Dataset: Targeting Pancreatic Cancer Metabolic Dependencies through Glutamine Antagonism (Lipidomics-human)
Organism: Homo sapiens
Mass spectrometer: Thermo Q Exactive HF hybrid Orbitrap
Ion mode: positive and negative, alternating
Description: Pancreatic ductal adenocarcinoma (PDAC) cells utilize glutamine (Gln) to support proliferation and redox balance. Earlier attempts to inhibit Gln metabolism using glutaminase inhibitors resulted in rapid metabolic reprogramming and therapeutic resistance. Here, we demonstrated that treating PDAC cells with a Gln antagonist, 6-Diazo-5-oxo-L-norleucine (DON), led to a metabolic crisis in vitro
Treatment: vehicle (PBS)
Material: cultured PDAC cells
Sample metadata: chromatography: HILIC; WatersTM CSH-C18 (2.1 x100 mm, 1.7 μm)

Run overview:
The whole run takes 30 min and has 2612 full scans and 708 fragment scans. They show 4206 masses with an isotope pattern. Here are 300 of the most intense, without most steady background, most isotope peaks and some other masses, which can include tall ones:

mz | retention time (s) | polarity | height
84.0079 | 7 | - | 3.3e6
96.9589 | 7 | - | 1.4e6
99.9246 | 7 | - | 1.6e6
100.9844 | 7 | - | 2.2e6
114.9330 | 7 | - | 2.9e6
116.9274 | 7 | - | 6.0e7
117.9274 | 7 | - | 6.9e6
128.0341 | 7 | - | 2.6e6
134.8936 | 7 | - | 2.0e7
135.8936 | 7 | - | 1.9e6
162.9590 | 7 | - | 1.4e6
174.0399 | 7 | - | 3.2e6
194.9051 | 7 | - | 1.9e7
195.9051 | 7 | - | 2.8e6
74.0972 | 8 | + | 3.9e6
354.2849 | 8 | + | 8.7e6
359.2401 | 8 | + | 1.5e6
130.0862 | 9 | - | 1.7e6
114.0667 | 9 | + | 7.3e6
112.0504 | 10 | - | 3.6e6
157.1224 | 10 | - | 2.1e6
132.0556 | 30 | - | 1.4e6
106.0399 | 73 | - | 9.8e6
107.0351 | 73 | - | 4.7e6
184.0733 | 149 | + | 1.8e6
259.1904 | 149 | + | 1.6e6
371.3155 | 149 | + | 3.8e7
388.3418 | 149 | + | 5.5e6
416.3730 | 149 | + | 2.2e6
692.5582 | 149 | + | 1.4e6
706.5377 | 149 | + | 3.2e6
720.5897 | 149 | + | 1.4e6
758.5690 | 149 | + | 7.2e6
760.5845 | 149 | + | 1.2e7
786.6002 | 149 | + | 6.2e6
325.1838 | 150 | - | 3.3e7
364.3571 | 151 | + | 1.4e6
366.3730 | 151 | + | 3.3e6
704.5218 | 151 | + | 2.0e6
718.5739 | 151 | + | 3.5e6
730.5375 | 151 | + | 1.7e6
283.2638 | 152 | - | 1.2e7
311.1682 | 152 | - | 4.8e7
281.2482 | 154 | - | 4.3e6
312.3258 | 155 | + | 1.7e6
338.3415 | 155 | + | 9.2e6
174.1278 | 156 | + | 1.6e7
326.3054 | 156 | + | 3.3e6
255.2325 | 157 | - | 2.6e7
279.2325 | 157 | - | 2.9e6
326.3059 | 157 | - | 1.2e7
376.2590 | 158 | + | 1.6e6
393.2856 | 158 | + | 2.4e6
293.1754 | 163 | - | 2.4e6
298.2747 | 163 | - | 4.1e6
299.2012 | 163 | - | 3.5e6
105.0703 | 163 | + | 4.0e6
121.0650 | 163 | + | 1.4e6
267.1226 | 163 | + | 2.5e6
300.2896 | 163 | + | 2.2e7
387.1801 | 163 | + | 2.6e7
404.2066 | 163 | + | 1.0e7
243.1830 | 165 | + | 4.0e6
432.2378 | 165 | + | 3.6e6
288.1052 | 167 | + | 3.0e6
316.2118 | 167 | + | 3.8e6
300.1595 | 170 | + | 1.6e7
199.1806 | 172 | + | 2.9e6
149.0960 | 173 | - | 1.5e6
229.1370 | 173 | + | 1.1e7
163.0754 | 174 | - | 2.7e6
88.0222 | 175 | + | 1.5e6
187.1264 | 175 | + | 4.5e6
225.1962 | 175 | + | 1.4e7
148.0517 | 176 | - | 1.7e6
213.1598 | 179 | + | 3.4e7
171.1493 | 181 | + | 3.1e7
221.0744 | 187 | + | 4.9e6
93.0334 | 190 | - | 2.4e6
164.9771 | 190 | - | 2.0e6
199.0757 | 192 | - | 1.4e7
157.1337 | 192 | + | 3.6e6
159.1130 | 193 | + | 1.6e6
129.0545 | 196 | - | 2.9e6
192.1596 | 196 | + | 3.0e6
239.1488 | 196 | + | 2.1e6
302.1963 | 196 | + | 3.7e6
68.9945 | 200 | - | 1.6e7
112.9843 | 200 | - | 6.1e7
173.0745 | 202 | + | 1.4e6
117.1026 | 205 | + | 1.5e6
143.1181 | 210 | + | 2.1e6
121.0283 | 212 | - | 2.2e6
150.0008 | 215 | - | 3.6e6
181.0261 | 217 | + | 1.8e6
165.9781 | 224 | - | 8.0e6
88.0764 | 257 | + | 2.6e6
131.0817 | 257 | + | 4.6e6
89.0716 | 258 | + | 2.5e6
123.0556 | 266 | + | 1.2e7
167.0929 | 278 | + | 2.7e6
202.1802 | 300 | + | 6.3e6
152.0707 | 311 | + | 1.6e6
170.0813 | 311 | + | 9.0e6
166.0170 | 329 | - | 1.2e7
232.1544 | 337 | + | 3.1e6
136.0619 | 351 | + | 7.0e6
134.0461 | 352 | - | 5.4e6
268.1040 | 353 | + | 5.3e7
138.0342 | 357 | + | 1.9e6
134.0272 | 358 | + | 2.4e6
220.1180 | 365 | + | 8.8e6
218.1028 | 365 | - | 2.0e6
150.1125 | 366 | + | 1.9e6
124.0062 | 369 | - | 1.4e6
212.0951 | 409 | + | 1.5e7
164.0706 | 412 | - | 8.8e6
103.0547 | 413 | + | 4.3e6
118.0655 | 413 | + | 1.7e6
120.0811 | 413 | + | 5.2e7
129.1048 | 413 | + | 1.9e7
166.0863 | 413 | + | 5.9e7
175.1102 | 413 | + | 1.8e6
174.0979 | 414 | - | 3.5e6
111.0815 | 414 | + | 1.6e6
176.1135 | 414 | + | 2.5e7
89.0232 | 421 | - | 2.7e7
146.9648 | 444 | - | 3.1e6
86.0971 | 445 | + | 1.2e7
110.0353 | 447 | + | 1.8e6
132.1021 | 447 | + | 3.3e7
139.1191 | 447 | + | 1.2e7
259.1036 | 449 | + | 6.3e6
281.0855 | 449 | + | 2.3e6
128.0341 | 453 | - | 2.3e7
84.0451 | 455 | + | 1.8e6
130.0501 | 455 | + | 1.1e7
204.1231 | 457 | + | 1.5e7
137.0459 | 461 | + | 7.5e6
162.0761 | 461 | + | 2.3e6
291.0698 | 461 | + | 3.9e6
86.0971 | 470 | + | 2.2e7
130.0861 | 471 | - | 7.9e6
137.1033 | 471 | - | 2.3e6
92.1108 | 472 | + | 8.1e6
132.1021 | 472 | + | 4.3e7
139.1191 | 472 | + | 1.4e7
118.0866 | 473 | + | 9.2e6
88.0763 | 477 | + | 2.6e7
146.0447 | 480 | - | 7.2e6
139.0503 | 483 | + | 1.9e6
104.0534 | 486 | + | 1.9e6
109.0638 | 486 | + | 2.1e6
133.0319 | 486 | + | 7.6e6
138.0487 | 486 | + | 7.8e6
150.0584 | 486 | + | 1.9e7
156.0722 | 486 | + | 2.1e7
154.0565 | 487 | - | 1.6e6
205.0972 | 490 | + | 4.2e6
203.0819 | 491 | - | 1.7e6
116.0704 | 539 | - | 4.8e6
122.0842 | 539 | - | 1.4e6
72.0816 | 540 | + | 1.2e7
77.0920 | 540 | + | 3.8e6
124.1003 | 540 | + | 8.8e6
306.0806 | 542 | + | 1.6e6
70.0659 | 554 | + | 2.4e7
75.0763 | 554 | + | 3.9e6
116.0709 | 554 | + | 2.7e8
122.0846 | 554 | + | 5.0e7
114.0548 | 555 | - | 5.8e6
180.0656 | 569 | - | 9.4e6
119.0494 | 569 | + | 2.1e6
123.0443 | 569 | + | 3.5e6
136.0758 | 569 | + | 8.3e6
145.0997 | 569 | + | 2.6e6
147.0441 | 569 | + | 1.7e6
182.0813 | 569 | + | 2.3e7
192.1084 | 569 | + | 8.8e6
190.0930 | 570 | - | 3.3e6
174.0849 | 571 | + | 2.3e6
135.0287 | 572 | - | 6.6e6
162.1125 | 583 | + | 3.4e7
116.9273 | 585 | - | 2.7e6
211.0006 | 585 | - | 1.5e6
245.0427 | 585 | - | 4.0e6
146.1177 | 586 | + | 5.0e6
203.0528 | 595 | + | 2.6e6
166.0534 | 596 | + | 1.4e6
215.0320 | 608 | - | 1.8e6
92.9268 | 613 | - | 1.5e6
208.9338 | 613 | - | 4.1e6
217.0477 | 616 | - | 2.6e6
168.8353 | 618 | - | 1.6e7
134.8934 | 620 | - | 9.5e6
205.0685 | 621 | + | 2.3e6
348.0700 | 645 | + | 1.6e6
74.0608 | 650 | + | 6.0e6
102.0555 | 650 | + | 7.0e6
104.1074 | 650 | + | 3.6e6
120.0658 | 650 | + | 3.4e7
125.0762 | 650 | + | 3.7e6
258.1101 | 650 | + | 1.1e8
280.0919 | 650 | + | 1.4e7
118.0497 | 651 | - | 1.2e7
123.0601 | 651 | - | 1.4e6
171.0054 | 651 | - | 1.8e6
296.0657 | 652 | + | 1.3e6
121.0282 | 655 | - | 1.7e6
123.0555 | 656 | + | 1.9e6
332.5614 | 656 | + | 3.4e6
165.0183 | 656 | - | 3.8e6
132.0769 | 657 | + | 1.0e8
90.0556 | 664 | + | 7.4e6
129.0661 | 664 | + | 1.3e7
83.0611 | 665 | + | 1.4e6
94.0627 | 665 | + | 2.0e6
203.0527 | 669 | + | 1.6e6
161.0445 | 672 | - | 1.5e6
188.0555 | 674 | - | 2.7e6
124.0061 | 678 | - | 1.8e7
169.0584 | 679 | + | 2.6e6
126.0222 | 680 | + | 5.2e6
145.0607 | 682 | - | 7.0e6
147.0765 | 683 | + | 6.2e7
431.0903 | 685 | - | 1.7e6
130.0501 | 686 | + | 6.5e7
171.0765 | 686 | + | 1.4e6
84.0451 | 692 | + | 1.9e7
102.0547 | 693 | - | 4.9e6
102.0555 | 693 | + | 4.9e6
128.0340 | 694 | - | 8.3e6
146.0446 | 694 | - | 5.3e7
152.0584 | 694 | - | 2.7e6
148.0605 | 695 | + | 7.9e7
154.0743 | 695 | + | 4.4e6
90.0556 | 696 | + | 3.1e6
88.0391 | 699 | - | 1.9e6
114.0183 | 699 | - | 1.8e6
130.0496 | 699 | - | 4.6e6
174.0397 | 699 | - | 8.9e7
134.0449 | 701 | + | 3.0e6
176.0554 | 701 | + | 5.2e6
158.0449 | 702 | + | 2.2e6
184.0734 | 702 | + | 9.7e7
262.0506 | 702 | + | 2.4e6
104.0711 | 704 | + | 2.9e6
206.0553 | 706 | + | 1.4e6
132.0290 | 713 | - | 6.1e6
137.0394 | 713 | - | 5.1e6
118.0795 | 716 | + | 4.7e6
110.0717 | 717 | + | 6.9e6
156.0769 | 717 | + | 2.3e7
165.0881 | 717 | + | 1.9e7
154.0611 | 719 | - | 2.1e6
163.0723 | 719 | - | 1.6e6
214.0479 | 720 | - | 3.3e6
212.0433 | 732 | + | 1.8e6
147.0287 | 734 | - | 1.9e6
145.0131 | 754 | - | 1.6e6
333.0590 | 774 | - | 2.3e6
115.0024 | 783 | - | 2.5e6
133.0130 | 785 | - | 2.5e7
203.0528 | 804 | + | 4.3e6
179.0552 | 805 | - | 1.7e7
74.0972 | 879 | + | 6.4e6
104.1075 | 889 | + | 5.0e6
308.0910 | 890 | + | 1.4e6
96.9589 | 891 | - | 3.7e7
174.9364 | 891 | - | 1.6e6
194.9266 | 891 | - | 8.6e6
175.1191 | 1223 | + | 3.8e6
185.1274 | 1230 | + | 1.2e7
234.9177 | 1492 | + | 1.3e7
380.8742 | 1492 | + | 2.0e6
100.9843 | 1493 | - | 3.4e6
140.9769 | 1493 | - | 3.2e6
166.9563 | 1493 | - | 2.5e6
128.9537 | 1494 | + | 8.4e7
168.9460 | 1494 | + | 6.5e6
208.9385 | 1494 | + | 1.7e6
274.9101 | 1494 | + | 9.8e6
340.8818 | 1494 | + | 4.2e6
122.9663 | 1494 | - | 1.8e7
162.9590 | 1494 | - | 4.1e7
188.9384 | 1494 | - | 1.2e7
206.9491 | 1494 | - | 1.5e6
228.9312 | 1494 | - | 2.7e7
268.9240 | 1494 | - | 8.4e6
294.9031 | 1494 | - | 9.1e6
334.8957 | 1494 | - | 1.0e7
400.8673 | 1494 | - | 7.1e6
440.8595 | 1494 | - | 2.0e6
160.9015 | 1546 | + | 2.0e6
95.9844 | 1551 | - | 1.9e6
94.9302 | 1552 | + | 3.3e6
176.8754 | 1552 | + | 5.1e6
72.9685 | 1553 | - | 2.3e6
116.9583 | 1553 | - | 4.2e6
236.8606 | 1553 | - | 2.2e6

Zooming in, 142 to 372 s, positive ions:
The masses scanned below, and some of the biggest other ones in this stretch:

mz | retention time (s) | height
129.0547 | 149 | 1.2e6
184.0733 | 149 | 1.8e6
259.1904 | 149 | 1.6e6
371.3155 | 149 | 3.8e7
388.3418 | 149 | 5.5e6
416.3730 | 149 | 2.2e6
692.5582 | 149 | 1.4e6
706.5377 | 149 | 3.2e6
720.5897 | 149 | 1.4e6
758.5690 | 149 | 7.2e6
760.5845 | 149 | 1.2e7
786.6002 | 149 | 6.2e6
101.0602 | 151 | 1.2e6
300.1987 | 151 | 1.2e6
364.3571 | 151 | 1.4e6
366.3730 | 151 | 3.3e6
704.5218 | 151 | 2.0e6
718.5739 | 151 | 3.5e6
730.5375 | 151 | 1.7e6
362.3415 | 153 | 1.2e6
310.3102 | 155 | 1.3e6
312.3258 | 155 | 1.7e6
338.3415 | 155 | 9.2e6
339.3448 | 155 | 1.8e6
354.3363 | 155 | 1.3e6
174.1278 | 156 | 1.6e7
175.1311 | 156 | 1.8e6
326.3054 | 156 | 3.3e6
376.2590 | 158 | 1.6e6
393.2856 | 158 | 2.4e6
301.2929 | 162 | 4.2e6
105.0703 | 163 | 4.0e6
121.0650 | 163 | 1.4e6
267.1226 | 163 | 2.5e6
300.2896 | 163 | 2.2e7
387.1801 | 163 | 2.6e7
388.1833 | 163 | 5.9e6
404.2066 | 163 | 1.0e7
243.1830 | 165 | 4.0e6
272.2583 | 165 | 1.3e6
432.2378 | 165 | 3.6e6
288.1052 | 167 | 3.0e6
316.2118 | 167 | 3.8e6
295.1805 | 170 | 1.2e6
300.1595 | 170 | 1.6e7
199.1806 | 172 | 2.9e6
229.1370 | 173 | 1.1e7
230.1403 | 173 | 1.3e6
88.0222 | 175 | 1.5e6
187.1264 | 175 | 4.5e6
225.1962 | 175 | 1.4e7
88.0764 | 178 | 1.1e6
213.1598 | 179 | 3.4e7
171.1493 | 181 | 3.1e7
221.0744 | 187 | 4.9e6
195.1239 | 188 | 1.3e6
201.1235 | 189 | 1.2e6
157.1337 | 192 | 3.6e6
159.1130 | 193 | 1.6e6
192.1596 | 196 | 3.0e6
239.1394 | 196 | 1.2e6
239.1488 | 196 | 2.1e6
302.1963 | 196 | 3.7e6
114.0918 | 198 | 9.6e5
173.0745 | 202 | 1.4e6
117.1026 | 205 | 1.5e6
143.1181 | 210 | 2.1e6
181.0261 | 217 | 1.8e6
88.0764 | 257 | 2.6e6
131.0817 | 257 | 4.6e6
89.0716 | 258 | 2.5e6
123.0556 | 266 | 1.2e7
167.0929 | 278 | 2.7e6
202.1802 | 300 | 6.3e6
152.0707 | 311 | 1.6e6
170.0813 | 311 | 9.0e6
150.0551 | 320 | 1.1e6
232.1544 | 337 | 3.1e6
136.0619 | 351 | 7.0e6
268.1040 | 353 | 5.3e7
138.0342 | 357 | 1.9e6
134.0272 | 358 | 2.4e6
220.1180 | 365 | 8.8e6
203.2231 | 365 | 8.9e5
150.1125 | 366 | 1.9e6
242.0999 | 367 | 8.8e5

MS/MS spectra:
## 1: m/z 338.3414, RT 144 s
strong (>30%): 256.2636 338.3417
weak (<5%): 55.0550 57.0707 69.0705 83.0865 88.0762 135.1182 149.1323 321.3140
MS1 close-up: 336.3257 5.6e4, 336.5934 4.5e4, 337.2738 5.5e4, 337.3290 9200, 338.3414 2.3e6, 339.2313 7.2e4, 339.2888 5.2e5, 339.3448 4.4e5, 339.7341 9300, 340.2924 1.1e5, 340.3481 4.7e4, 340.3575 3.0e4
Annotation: Likely formula C22H43NO ([M+H]+, ion C22H44NO+).
Fragment ions: 55.0550 C4H7+ | 57.0707 C4H9+ | 69.0705 C5H9+ | 83.0865 C6H11+ | 88.0762 C4H10NO+ | 149.1323 C11H17+ | 256.2636 C16H34NO+ (loss of C6H10) | 338.3417 precursor

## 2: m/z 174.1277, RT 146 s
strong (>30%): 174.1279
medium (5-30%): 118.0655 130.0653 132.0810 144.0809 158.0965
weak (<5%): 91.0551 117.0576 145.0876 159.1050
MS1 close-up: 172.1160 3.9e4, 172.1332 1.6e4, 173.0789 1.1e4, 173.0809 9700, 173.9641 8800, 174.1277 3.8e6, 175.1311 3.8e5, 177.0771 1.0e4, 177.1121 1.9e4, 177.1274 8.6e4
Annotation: Likely formula C12H15N ([M+H]+, ion C12H16N+).
Fragment ions: 91.0551 C7H7+ (loss of C5H9N) | 117.0576 C8H7N+• | 118.0655 C8H8N+ (loss of C4H8) | 130.0653 C9H8N+ (loss of C3H8) | 132.0810 C9H10N+ (loss of C3H6) | 144.0809 C10H10N+ (loss of C2H6) | 158.0965 C11H12N+ (loss of CH4) | 159.1050 C11H13N+• | 174.1279 precursor

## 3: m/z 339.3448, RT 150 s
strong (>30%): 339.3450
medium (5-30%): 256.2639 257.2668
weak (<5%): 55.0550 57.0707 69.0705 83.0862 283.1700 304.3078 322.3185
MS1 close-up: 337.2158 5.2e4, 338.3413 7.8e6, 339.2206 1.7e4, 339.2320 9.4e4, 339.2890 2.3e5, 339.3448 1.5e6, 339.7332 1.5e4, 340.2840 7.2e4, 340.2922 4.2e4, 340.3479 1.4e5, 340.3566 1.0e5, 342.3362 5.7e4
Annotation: Composition C22H44NO+; not identified further. The selected precursor is its M+1 isotope peak.

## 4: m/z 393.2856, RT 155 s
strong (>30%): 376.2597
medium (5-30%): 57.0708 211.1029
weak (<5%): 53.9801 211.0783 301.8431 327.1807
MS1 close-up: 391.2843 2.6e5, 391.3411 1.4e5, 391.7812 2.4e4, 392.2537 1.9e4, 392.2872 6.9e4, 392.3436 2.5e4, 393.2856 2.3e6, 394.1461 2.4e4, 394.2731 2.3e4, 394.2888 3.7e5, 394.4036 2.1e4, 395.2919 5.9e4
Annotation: Tentatively CC(C)(C)C(=O)Nc1cc(NC(=O)C(C)(C)C)cc(NC(=O)C(C)(C)C)c1 (C21H33N3O3, [M+NH4]+). Class: Benzene and substituted derivatives. Another ion of the same compound would help confirm this.
Fragment ions: 57.0708 C4H9+ | 376.2597 C21H34N3O3+ (loss of NH3)

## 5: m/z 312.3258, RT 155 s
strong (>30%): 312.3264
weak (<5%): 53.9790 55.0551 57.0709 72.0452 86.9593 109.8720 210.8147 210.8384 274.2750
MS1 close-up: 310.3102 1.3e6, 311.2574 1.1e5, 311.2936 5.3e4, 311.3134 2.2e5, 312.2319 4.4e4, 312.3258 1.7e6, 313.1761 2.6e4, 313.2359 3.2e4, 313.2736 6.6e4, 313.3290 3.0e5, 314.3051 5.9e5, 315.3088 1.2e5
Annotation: Best ion formula, uncertain: C20H42NO+.

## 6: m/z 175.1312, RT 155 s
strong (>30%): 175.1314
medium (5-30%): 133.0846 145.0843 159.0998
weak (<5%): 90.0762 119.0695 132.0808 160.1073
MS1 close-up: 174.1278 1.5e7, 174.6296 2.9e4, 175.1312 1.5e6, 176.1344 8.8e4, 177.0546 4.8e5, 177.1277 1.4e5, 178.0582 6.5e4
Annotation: Composition C12H16N+; not identified further. The selected precursor is its M+1 isotope peak.

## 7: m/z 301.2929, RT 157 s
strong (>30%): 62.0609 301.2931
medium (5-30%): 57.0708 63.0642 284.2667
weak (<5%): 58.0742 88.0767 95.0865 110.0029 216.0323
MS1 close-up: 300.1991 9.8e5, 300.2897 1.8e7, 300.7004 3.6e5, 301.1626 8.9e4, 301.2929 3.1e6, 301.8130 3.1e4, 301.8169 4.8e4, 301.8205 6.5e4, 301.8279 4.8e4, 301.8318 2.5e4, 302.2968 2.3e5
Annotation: Neutral losses: NH3 to 284.2667.

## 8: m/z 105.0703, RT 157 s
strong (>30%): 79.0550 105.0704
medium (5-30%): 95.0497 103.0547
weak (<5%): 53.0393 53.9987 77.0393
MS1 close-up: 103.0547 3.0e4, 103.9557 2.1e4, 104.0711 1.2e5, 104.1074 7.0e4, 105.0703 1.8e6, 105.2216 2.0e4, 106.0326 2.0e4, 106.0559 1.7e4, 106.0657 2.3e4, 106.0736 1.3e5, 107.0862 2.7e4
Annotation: Composition C8H9+; not identified further.

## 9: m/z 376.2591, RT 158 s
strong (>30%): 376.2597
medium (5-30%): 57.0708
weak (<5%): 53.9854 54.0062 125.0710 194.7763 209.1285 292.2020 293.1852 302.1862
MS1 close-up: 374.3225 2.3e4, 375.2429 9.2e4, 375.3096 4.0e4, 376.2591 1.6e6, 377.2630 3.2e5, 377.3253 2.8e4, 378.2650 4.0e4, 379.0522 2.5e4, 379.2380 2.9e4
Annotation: Comes out with scan 4, and the two masses fit one molecule, C21H33N3O3, as [M+NH4]+ there and [M+H]+ here. Likely CC(C)(C)C(=O)Nc1cc(NC(=O)C(C)(C)C)cc(NC(=O)C(C)(C)C)c1 (C21H33N3O3, [M+H]+).
Chance of each structure for C21H33N3O3 [M+H]+: 0.73 CC(C)(C)C(=O)Nc1cc(NC(=O)C(C)(C)C)cc(NC(=O)C(C)(C)C)c1 | 0.27 other
Fragment ions: 57.0708 C4H9+ (*C(C)(C)C) | 125.0710 C6H9N2O+ | 209.1285 C11H17N2O2+ (loss of C10H17NO) | 292.2020 C16H26N3O2+ (*Nc1cc(NC(=O)C(C)(C)C)cc(NC(=O)C(C)(C)C)c1) | 302.1862 C17H24N3O2+ (loss of C4H10O) | 376.2597 precursor

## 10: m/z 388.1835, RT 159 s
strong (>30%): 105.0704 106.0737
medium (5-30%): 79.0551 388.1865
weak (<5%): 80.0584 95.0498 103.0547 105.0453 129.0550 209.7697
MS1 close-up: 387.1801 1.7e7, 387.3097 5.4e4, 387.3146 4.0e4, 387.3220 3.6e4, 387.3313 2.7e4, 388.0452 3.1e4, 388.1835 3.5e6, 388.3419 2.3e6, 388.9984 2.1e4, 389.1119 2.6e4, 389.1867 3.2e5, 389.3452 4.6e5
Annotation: Tentatively Cc1ccc(C2OC3COC(c4ccc(C)cc4)OC3C(C(O)CO)O2)cc1 (C22H26O6, [M+H]+). The selected precursor is its M+1 isotope peak.

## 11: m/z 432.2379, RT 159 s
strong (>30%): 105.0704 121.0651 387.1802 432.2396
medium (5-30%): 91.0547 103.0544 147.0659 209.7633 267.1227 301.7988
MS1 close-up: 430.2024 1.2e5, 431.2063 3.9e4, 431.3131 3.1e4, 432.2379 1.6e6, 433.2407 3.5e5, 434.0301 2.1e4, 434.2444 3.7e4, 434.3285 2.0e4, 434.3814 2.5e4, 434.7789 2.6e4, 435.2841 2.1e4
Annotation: Best ion formula, uncertain: C24H34NO6+. This scan alone may not settle the call.
Fragment ions: 91.0547 C7H7+ | 103.0544 C8H7+ | 105.0704 C8H9+ | 121.0651 C8H9O+ | 147.0659 C6H11O4+ | 267.1227 C14H19O5+ (loss of C10H15NO) | 387.1802 C22H27O6+ (loss of C2H7N) | 432.2396 precursor

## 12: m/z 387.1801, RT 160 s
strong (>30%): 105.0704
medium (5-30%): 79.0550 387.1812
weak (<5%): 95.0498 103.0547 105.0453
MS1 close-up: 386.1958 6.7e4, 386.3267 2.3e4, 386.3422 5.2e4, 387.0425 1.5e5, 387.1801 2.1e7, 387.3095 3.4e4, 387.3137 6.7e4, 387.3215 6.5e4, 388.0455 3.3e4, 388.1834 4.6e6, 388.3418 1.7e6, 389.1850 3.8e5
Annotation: Tentatively Cc1ccc(C2OC3COC(c4ccc(C)cc4)OC3C(C(O)CO)O2)cc1 (C22H26O6, [M+H]+).
Chance of each structure for C22H26O6 [M+H]+: 0.59 Cc1ccc(C2OC3COC(c4ccc(C)cc4)OC3C(C(O)CO)O2)cc1 | 0.41 other
Fragment ions: 79.0550 C6H7+ | 105.0704 C8H9+ | 387.1812 precursor

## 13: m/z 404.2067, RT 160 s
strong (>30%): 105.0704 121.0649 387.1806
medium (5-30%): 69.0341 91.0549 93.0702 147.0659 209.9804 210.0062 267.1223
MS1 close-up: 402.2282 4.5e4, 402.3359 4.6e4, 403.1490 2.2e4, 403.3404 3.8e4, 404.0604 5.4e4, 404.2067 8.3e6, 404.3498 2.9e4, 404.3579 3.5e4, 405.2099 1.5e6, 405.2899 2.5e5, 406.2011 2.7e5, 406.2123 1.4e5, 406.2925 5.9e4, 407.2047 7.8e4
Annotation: Comes out with scan 12, and the two masses fit one molecule, C22H26O6, as [M+H]+ there and [M+NH4]+ here. So this ion is probably C22H30NO6+.
Chance of each structure for C22H26O6 [M+NH4]+: 0.47 Cc1ccc(C2OC3COC(c4ccc(C)cc4)OC3C(C(O)CO)O2)cc1 | 0.06 Cc1cccc(C2OC3COC(c4cccc(C)c4)OC3C(C(O)CO)O2)c1 | 0.05 Cc1ccccc1C1OC2COC(c3ccccc3C)OC2C(C(O)CO)O1 | 0.04 Cc1ccc(C2OCC(C3OC(c4ccc(C)cc4)OC3C(O)CO)O2)cc1 | 0.38 other
Fragment ions: 69.0341 C4H5O+ | 91.0549 C7H7+ | 93.0702 C7H9+ | 105.0704 C8H9+ | 121.0649 C8H9O+ | 147.0659 C6H11O4+ | 387.1806 C22H27O6+ (loss of NH3)

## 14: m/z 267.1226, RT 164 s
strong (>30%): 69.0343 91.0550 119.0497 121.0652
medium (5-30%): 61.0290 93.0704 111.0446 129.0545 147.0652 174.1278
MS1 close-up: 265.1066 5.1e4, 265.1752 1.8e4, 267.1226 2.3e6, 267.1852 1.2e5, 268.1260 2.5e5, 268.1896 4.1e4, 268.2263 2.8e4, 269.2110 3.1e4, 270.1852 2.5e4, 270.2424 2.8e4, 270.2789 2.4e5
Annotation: Elutes with scan 11, which has this ion among its fragments, so it may be a piece formed before the scan. Without that clue: Composition C14H19O5+; not identified further.
Fragment ions: 61.0290 C2H5O2+ | 69.0343 C4H5O+ (loss of C10H14O4) | 91.0550 C7H7+ (loss of C7H12O5) | 93.0704 C7H9+ (loss of C7H10O5) | 111.0446 C6H7O2+ (loss of C8H12O3) | 119.0497 C8H7O+ (loss of C6H12O4) | 121.0652 C8H9O+ (loss of C6H10O4) | 129.0545 C6H9O3+ (loss of C8H10O2) | 147.0652 C6H11O4+ (loss of C8H8O)

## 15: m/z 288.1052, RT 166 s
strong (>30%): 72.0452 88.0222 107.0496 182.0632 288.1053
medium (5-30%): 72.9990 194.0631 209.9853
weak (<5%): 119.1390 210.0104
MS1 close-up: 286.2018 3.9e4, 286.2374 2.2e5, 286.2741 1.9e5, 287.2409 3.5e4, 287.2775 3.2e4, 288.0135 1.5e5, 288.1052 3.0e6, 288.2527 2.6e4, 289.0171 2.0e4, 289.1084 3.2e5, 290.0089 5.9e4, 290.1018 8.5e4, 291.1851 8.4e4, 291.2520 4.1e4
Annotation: Likely formula C16H17NO2S ([M+H]+, ion C16H18NO2S+).
Chance of each structure for C16H17NO2S [M+H]+: 0.20 CN(C)C(=S)Oc1ccc(Cc2ccccc2O)cc1 (in silico) | 0.80 other
Fragment ions: 72.0452 C3H6NO+ | 88.0222 C3H6NS+ | 107.0496 C7H7O+ (loss of C9H11NOS) | 182.0632 C9H12NOS+ (loss of C7H6O) | 194.0631 C10H12NOS+ (loss of C6H6O) | 288.1053 precursor

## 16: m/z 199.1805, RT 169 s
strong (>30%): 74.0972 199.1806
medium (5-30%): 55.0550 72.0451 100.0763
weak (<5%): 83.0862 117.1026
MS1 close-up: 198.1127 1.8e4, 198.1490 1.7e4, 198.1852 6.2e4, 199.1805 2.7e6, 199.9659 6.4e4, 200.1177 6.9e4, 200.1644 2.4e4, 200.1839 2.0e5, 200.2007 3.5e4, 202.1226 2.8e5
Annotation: Likely formula C11H22N2O ([M+H]+, ion C11H23N2O+).
Chance of each structure for C11H22N2O [M+H]+: 0.20 3-cyclohexyl-1,1-diethylurea, CCN(CC)C(=O)NC1CCCCC1 | 0.80 other
Fragment ions: 55.0550 C4H7+ (loss of C7H16N2O) | 72.0451 C3H6NO+ (loss of C8H17N) | 74.0972 C4H12N+ (loss of C7H11NO) | 100.0763 C5H10NO+ (loss of C6H13N) | 199.1806 precursor

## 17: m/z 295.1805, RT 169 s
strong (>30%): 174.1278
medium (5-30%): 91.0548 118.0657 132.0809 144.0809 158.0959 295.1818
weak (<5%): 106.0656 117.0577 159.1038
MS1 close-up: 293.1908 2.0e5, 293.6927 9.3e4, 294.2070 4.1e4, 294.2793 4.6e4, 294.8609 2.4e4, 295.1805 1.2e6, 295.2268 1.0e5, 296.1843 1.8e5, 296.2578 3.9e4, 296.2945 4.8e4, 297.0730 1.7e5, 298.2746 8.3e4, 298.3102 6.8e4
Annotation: Likely formula C19H22N2O ([M+H]+, ion C19H23N2O+).
Fragment ions: 91.0548 C7H7+ | 118.0657 C8H8N+ (loss of C11H15NO) | 132.0809 C9H10N+ (loss of C10H13NO) | 144.0809 C10H10N+ (loss of C9H13NO) | 174.1278 C12H16N+ (loss of C7H7NO) | 295.1818 precursor

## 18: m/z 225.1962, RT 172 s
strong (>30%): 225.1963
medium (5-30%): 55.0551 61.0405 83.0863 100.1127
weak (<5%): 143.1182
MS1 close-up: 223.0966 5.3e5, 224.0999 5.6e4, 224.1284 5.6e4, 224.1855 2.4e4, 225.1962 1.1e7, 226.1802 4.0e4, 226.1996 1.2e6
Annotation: Putatively Dicyclohexylurea (C13H24N2O, [M+H]+): O=C(NC1CCCCC1)NC1CCCCC1.
Fragment ions: 55.0551 C4H7+ (loss of C9H18N2O) | 83.0863 C6H11+ (*C1CCCCC1) | 100.1127 C6H14N+ (*NC1CCCCC1) | 143.1182 C7H15N2O+ (*NC(=O)NC1CCCCC1) | 225.1963 precursor

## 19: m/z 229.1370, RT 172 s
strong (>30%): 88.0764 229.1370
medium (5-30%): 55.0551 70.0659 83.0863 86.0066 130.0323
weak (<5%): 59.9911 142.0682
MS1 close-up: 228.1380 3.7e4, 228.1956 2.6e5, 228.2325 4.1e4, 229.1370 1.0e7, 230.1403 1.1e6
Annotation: Composition C11H21N2OS+; not identified further.
Fragment ions: 55.0551 C4H7+ (loss of C7H14N2OS) | 70.0659 C4H8N+ (loss of C7H13NOS) | 83.0863 C6H11+ (loss of C5H10N2OS) | 86.0066 C3H4NS+ (loss of C8H17NO) | 88.0764 C4H10NO+ (loss of C7H11NS) | 130.0323 C5H8NOS+ (loss of C6H13N) | 229.1370 precursor

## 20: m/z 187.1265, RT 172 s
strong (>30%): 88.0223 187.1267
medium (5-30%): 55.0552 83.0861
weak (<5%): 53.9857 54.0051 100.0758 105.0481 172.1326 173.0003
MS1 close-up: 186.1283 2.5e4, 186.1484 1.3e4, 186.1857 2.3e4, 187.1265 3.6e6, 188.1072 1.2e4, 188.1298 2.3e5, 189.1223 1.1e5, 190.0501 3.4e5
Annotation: Likely 3-cyclohexyl-1,1-dimethylthiourea, CN(C)C(=S)NC1CCCCC1 (C9H18N2S, [M+H]+).
Chance of each structure for C9H18N2S [M+H]+: 0.77 3-cyclohexyl-1,1-dimethylthiourea, CN(C)C(=S)NC1CCCCC1 | 0.23 other
Fragment ions: 55.0552 C4H7+ (loss of C5H12N2S) | 83.0861 C6H11+ (*C1CCCCC1) | 88.0223 C3H6NS+ (loss of C6H13N) | 187.1267 precursor

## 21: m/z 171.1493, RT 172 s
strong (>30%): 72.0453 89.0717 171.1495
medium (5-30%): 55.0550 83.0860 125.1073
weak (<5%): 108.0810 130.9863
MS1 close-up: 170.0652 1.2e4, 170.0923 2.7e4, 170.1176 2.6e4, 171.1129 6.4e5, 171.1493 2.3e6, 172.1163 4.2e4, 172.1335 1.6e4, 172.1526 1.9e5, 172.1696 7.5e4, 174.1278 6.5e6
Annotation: Likely formula C9H18N2O ([M+H]+, ion C9H19N2O+).
Chance of each structure for C9H18N2O [M+H]+: 0.24 3-Cyclohexyl-1,1-dimethylurea, CN(C)C(=O)NC1CCCCC1 | 0.76 other
Fragment ions: 55.0550 C4H7+ (loss of C5H12N2O) | 72.0453 C3H6NO+ (loss of C6H13N) | 83.0860 C6H11+ (loss of C3H8N2O) | 89.0717 C3H9N2O+ (loss of C6H10) | 108.0810 C7H10N+ | 125.1073 C7H13N2+ (loss of C2H6O) | 171.1495 precursor

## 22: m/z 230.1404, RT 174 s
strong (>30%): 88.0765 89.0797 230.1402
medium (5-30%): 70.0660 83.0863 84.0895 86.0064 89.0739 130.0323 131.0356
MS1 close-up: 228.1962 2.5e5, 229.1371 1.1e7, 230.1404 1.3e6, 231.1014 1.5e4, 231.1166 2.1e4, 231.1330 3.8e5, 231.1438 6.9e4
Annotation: Tentatively N-cyclohexylmorpholine-4-carbothioamide, S=C(NC1CCCCC1)N1CCOCC1 (C11H20N2OS, [M+H]+). The selected precursor is its M+1 isotope peak.

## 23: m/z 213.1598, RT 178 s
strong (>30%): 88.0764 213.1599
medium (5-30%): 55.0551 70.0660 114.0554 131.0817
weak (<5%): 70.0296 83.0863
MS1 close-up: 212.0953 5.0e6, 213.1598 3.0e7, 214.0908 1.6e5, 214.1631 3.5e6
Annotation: Composition C11H21N2O2+; not identified further.
Fragment ions: 55.0551 C4H7+ (loss of C7H14N2O2) | 70.0660 C4H8N+ (loss of C7H13NO2) | 83.0863 C6H11+ (loss of C5H10N2O2) | 88.0764 C4H10NO+ (loss of C7H11NO) | 114.0554 C5H8NO2+ (loss of C6H13N) | 131.0817 C5H11N2O2+ (loss of C6H10) | 213.1599 precursor

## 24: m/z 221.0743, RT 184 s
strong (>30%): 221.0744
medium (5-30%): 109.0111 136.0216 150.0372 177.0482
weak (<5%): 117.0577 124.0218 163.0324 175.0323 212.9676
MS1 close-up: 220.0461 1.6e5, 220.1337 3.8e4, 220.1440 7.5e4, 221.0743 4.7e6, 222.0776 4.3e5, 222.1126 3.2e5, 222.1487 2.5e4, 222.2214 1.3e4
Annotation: 2-(4-Morpholinyl)benzothiazole, C11H12N2OS, [M+H]+, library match (level 2). SMILES c1ccc2sc(N3CCOCC3)nc2c1 Isomers are not excluded.
Fragment ions: 109.0111 C6H5S+ (loss of C5H8N2O) | 117.0577 C8H7N+• | 124.0218 C6H6NS+ (loss of C5H7NO) | 136.0216 C7H6NS+ (*c1nc2ccccc2s1) | 150.0372 C8H8NS+ (loss of C3H5NO) | 163.0324 C8H7N2S+ (loss of C3H6O) | 175.0323 C9H7N2S+ (loss of C2H6O) | 177.0482 C9H9N2S+ (loss of C2H4O) | 221.0744 precursor

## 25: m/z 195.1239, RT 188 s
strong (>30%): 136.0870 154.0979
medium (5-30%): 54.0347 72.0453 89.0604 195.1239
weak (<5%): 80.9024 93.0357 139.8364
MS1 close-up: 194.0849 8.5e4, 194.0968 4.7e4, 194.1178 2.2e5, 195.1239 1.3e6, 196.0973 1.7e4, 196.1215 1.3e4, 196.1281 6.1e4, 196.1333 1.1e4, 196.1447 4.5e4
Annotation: Composition C9H15N4O+; not identified further.
Fragment ions: 54.0347 C3H4N+ (loss of C6H11N3O) | 72.0453 C3H6NO+ (loss of C6H9N3) | 136.0870 C7H10N3+ (loss of C2H5NO) | 154.0979 C7H12N3O+ (loss of C2H3N) | 195.1239 precursor

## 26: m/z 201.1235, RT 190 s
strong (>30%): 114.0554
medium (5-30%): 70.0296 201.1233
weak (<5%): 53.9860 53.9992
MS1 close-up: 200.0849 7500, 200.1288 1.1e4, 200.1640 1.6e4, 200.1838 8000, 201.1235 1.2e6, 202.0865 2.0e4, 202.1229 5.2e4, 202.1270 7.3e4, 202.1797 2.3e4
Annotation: Likely formula C9H16N2O3 ([M+H]+, ion C9H17N2O3+). Class: Oxazinanes.
Chance of each structure for C9H16N2O3 [M+H]+: 0.35 dimorpholin-4-ylmethanone, O=C(N1CCOCC1)N1CCOCC1 | 0.65 other
Fragment ions: 70.0296 C3H4NO+ (loss of C6H13NO2) | 114.0554 C5H8NO2+ (loss of C4H9NO) | 201.1233 precursor

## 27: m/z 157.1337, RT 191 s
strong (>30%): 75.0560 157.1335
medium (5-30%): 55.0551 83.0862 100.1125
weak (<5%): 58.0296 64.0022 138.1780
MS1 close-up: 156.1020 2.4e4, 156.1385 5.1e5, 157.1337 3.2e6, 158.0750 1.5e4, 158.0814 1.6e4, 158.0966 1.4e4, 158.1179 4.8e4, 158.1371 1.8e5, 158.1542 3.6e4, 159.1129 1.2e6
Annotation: Likely formula C8H16N2O ([M+H]+, ion C8H17N2O+).
Chance of each structure for C8H16N2O [M+H]+: 0.36 1-cyclohexyl-3-methylurea, CNC(=O)NC1CCCCC1 | 0.64 other
Fragment ions: 55.0551 C4H7+ (loss of C4H10N2O) | 58.0296 C2H4NO+ (loss of C6H13N) | 75.0560 C2H7N2O+ (loss of C6H10) | 83.0862 C6H11+ (loss of C2H6N2O) | 100.1125 C6H14N+ (loss of C2H3NO) | 157.1335 precursor

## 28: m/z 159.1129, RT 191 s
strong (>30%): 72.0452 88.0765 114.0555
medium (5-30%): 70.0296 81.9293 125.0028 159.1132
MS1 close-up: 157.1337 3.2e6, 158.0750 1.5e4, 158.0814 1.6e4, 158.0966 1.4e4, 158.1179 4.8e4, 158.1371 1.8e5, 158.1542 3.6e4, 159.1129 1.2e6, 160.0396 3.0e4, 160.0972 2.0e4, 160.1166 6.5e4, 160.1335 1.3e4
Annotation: Tentatively N,N-dimethylmorpholine-4-carboxamide, CN(C)C(=O)N1CCOCC1 (C7H14N2O2, [M+H]+).
Chance of each structure for C7H14N2O2 [M+H]+: 0.60 N,N-dimethylmorpholine-4-carboxamide, CN(C)C(=O)N1CCOCC1 | 0.40 other
Fragment ions: 70.0296 C3H4NO+ (loss of C4H11NO) | 72.0452 C3H6NO+ (loss of C4H9NO) | 88.0765 C4H10NO+ (loss of C3H5NO) | 114.0555 C5H8NO2+ (loss of C2H7N) | 159.1132 precursor

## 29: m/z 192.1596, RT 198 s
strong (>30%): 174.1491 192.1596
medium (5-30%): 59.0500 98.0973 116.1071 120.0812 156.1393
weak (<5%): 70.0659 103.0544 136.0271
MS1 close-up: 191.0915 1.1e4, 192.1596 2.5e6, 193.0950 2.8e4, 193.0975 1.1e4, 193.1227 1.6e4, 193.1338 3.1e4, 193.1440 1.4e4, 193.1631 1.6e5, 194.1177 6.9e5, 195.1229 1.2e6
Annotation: [M+H]+, C9H21NO3, CC(O)CN(CC(C)O)CC(C)O, Triisopropanolamine [level 2].
Fragment ions: 59.0500 C3H7O+ (loss of C6H15NO2) | 98.0973 C6H12N+ | 116.1071 C6H14NO+ (loss of C3H8O2) | 156.1393 C9H18NO+ (loss of 2 H2O) | 174.1491 C9H20NO2+ (loss of H2O) | 192.1596 precursor

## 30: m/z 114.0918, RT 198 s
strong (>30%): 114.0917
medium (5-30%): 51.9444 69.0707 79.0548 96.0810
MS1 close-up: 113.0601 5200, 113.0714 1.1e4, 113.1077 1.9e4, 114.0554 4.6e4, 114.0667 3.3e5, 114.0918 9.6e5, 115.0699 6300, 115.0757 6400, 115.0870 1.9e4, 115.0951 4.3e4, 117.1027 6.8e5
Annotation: Tentatively Caprolactam, OC1=NCCCCC1 (C6H11NO, [M+H]+).
Chance of each structure for C6H11NO [M+H]+: 0.69 Caprolactam, OC1=NCCCCC1 | 0.31 other
Fragment ions: 69.0707 C5H9+ (loss of CH3NO) | 79.0548 C6H7+ (loss of H2O + NH3) | 96.0810 C6H10N+ (loss of H2O) | 114.0917 precursor

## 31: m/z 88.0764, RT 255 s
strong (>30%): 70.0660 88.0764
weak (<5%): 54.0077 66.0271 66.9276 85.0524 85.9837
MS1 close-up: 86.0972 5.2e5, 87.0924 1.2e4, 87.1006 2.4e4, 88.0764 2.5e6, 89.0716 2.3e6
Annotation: Neutral losses: H2O to 70.0660.

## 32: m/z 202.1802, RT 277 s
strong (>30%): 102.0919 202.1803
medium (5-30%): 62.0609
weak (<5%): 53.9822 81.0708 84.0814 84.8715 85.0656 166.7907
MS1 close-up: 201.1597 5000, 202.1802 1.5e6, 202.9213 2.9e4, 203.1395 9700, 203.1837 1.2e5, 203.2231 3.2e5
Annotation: Putatively 4-Hydroxy-1-(2-hydroxyethyl)-2,2,6,6-tetramethylpiperidine (C11H23NO2, [M+H]+): CC1(C)CC(O)CC(C)(C)N1CCO.
Fragment ions: 62.0609 C2H8NO+ (loss of C9H16O) | 81.0708 C6H9+ | 84.0814 C5H10N+ tetrahydropyridinium (piperidine type) | 85.0656 C5H9O+ (loss of C6H15NO) | 102.0919 C5H12NO+ (loss of C6H12O) | 202.1803 precursor

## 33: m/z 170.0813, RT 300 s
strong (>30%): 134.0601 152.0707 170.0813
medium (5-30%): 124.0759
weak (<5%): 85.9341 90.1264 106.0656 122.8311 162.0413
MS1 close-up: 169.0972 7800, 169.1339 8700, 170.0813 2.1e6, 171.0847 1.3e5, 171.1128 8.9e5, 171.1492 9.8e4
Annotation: Likely pyridoxine, Cc1ncc(CO)c(CO)c1O (C8H11NO3, [M+H]+). Class: Pyridines and derivatives.
Chance of each structure for C8H11NO3 [M+H]+: 0.90 pyridoxine, Cc1ncc(CO)c(CO)c1O | 0.10 other
Fragment ions: 106.0656 C7H8N+ (loss of CH2O2 + H2O) | 124.0759 C7H10NO+ (loss of CH2O2) | 134.0601 C8H8NO+ (loss of 2 H2O) | 152.0707 C8H10NO2+ (loss of H2O) | 170.0813 precursor

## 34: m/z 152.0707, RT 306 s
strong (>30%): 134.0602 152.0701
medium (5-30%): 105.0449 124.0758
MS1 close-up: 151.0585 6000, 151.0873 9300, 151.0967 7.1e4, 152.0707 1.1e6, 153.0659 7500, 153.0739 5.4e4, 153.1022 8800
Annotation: Appears at about the same time as scan 33, and the two masses fit one molecule, C8H11NO3, as [M+H]+ there and [M+H-H2O]+ here. So this ion is probably C8H10NO2+.
Chance of each structure for C8H11NO3 [M+H-H2O]+: 0.27 pyridoxine, Cc1ncc(CO)c(CO)c1O | 0.73 other
Fragment ions: 124.0758 C7H10NO+ (loss of CO) | 134.0602 C8H8NO+ (loss of H2O) | 152.0701 precursor

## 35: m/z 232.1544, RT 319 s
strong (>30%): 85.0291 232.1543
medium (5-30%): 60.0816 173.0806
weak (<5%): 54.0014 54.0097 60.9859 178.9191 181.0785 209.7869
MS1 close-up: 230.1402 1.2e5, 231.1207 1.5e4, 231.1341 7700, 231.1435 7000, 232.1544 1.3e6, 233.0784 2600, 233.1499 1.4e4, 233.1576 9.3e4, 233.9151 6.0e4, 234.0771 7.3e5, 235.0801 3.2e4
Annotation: acylcarnitine; CAR 4:0; C11H21NO4; [M+H]+. The spectrum gives chain length, not branching or attachment site.
Fragment ions: 60.0816 C3H10N+ (loss of C8H12O4) | 85.0291 C4H5O2+ (loss of C7H17NO2) | 173.0806 C8H13O4+ (loss of C3H9N) | 232.1543 precursor

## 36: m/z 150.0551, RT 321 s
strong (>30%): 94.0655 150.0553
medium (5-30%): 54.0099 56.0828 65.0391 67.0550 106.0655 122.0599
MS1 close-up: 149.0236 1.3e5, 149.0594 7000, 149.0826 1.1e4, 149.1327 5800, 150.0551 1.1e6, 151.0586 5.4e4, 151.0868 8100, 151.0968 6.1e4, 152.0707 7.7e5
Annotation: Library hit: Pyridoxal; C8H9NO3; [M+H-H2O]+; Cc1ncc(CO)c(C=O)c1O.
Fragment ions: 65.0391 C5H5+ (loss of C3H3NO2) | 67.0550 C5H7+ (loss of C3HNO2) | 94.0655 C6H8N+ (loss of C2O2) | 106.0655 C7H8N+ (loss of CO2) | 122.0599 C7H8NO+ (loss of CO) | 150.0553 precursor

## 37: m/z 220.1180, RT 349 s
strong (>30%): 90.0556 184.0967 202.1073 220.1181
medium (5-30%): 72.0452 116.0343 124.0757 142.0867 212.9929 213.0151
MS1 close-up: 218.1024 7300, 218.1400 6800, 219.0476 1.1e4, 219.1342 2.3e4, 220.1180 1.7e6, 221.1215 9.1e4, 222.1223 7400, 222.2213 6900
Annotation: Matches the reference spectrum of pantothenic acid. Formula C9H17NO5, ion [M+H]+, structure CC(C)(CO)C(O)C(=O)NCCC(=O)O.
Fragment ions: 72.0452 C3H6NO+ (loss of C6H12O4) | 90.0556 C3H8NO2+ (loss of C6H10O3) | 116.0343 C4H6NO3+ (*C(=O)NCCC(=O)O) | 124.0757 C7H10NO+ | 142.0867 C7H12NO2+ (loss of C2H6O3) | 184.0967 C9H14NO3+ (loss of 2 H2O) | 202.1073 C9H16NO4+ (loss of H2O) | 220.1181 precursor

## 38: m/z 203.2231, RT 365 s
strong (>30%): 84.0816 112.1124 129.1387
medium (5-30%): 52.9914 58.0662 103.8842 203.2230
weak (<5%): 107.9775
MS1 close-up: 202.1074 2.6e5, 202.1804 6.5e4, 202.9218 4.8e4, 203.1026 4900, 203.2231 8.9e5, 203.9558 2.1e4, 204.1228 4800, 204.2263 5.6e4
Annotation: Best structure, with high confidence: Spermine, NCCCNCCCCNCCCN (C10H26N4, [M+H]+).
Chance of each structure for C10H26N4 [M+H]+: 0.92 Spermine, NCCCNCCCCNCCCN | 0.08 other
Fragment ions: 58.0662 C3H8N+ (loss of C7H19N3) | 84.0816 C5H10N+ | 129.1387 C7H17N2+ (*CCCCNCCCN) | 203.2230 precursor

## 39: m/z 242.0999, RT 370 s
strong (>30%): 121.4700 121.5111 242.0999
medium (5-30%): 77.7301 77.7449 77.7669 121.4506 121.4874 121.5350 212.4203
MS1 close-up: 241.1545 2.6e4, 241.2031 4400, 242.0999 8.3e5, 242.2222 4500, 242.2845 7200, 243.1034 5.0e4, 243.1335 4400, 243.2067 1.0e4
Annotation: This mass peaks at the same time as that of scan 37, and the two masses fit one molecule, C9H17NO5, as [M+H]+ there and [M+Na]+ here. So this ion is probably C9H17NNaO5+.

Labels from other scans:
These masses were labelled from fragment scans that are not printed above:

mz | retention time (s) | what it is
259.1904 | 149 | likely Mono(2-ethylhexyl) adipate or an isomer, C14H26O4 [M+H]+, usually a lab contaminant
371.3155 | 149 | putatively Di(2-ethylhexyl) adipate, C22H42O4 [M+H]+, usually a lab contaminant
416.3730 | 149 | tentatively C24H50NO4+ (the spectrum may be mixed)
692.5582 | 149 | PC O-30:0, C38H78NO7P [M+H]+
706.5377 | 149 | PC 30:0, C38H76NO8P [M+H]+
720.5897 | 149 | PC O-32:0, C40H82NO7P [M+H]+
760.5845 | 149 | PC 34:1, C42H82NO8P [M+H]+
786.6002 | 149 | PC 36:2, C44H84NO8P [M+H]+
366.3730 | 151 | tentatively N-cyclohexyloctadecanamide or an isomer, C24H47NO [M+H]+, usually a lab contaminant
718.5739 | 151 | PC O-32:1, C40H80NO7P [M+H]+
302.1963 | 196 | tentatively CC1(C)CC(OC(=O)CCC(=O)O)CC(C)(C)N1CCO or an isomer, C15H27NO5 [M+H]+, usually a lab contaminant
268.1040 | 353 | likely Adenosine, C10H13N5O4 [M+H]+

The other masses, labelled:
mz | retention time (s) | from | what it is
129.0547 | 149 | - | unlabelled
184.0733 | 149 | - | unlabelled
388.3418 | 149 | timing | probably [M+NH4]+ of the molecule that gives 371.3155 (putatively Di(2-ethylhexyl) adipate), usually a lab contaminant
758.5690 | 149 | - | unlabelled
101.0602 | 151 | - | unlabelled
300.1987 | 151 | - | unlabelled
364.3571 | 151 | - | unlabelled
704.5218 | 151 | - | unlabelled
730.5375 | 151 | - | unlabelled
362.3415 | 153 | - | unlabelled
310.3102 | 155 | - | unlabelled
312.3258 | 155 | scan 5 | tentatively C20H42NO+
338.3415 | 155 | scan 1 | probably C22H43NO [M+H]+
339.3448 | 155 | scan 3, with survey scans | probably an isotope peak of 338.3415
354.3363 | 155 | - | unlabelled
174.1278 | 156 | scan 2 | probably C12H15N [M+H]+
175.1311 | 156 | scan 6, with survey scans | probably an isotope peak of 174.1278
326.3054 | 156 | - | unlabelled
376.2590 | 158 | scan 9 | likely CC(C)(C)C(=O)Nc1cc(NC(=O)C(C)(C)C)cc(NC(=O)C(C)(C)C)c1, C21H33N3O3 [M+H]+, usually a lab contaminant
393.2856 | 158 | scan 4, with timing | probably [M+NH4]+ of the molecule that gives 376.2590 (C21H33N3O3), usually a lab contaminant
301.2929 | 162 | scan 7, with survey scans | probably an isotope peak of 300.2896
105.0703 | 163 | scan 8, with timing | C8H9+, probably an in-source fragment of the molecule that gives 387.1801 (C22H26O6)
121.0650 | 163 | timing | probably an in-source fragment of the molecule that gives 432.2378 (tentatively C24H34NO6+)
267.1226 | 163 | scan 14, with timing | C14H19O5+, probably an in-source fragment of the molecule that gives 432.2378 (tentatively C24H34NO6+)
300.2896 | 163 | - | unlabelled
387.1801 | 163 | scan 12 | tentatively Cc1ccc(C2OC3COC(c4ccc(C)cc4)OC3C(C(O)CO)O2)cc1, C22H26O6 [M+H]+
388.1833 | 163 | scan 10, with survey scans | probably an isotope peak of 387.1801
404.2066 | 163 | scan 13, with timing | probably [M+NH4]+ of the molecule that gives 387.1801 (C22H26O6)
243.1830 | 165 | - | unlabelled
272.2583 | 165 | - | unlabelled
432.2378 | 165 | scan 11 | tentatively C24H34NO6+
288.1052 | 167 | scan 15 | probably C16H17NO2S [M+H]+
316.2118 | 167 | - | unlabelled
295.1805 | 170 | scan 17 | probably C19H22N2O [M+H]+
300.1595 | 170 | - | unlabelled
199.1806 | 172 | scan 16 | probably C11H22N2O [M+H]+
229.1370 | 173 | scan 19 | C11H21N2OS+
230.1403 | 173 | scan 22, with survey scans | probably an isotope peak of 229.1370
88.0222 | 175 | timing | probably an in-source fragment of the molecule that gives 187.1264 (likely 3-cyclohexyl-1,1-dimethylthiourea)
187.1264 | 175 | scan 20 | likely 3-cyclohexyl-1,1-dimethylthiourea, C9H18N2S [M+H]+
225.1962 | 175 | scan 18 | putatively Dicyclohexylurea, C13H24N2O [M+H]+, usually a lab contaminant
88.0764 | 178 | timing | probably an in-source fragment of the molecule that gives 213.1598 (C11H21N2O2+)
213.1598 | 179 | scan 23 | C11H21N2O2+
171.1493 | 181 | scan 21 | probably C9H18N2O [M+H]+
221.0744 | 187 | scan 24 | putatively 2-(4-Morpholinyl)benzothiazole, C11H12N2OS [M+H]+, usually a lab contaminant
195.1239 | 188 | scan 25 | C9H15N4O+
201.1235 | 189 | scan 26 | probably C9H16N2O3 [M+H]+
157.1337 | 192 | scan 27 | probably C8H16N2O [M+H]+
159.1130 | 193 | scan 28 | tentatively N,N-dimethylmorpholine-4-carboxamide, C7H14N2O2 [M+H]+
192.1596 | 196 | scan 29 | putatively Triisopropanolamine, C9H21NO3 [M+H]+, usually a lab contaminant
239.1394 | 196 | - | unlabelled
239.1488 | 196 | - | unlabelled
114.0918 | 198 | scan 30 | tentatively Caprolactam, C6H11NO [M+H]+, usually a lab contaminant
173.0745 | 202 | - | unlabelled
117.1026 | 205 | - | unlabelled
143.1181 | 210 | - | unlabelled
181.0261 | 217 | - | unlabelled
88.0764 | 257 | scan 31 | unlabelled
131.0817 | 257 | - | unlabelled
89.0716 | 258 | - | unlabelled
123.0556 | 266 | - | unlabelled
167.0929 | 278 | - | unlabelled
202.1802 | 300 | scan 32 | putatively 4-Hydroxy-1-(2-hydroxyethyl)-2,2,6,6-tetramethylpiperidine, C11H23NO2 [M+H]+, usually a lab contaminant
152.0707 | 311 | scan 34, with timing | probably [M+H-H2O]+ of the molecule that gives 170.0813 (likely pyridoxine)
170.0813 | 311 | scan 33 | likely pyridoxine, C8H11NO3 [M+H]+
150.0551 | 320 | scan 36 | putatively Pyridoxal, C8H9NO3 [M+H-H2O]+
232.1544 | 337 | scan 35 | CAR 4:0, C11H21NO4 [M+H]+
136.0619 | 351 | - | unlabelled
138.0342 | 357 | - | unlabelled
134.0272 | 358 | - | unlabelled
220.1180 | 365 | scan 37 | putatively pantothenic acid, C9H17NO5 [M+H]+
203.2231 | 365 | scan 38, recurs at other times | Spermine, C10H26N4 [M+H]+ (perhaps background, or a peak's tail)
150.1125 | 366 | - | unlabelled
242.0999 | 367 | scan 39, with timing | probably [M+Na]+ of the molecule that gives 220.1180 (putatively pantothenic acid)

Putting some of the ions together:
- At 149 s, 2 masses probably come from one molecule, putatively Di(2-ethylhexyl) adipate (C22H42O4), usually a lab contaminant: 371.3155 [M+H]+ and 388.3418 [M+NH4]+.
- At 158 s, 2 masses probably come from one molecule, likely CC(C)(C)C(=O)Nc1cc(NC(=O)C(C)(C)C)cc(NC(=O)C(C)(C)C)c1 (C21H33N3O3), usually a lab contaminant: 376.2590 [M+H]+ and 393.2856 [M+NH4]+.
- At 163 s, 3 masses probably come from one molecule, tentatively Cc1ccc(C2OC3COC(c4ccc(C)cc4)OC3C(C(O)CO)O2)cc1 (C22H26O6): 387.1801 [M+H]+, 404.2066 [M+NH4]+ and 105.0703 fragment.
- At 175 s, 2 masses probably come from one molecule, likely 3-cyclohexyl-1,1-dimethylthiourea (C9H18N2S): 187.1264 [M+H]+ and 88.0222 fragment.
- At 311 s, 2 masses probably come from one molecule, likely pyridoxine (C8H11NO3): 170.0813 [M+H]+ and 152.0707 [M+H-H2O]+.
- At 365 s, 2 masses probably come from one molecule, putatively pantothenic acid (C9H17NO5): 220.1180 [M+H]+ and 242.0999 [M+Na]+.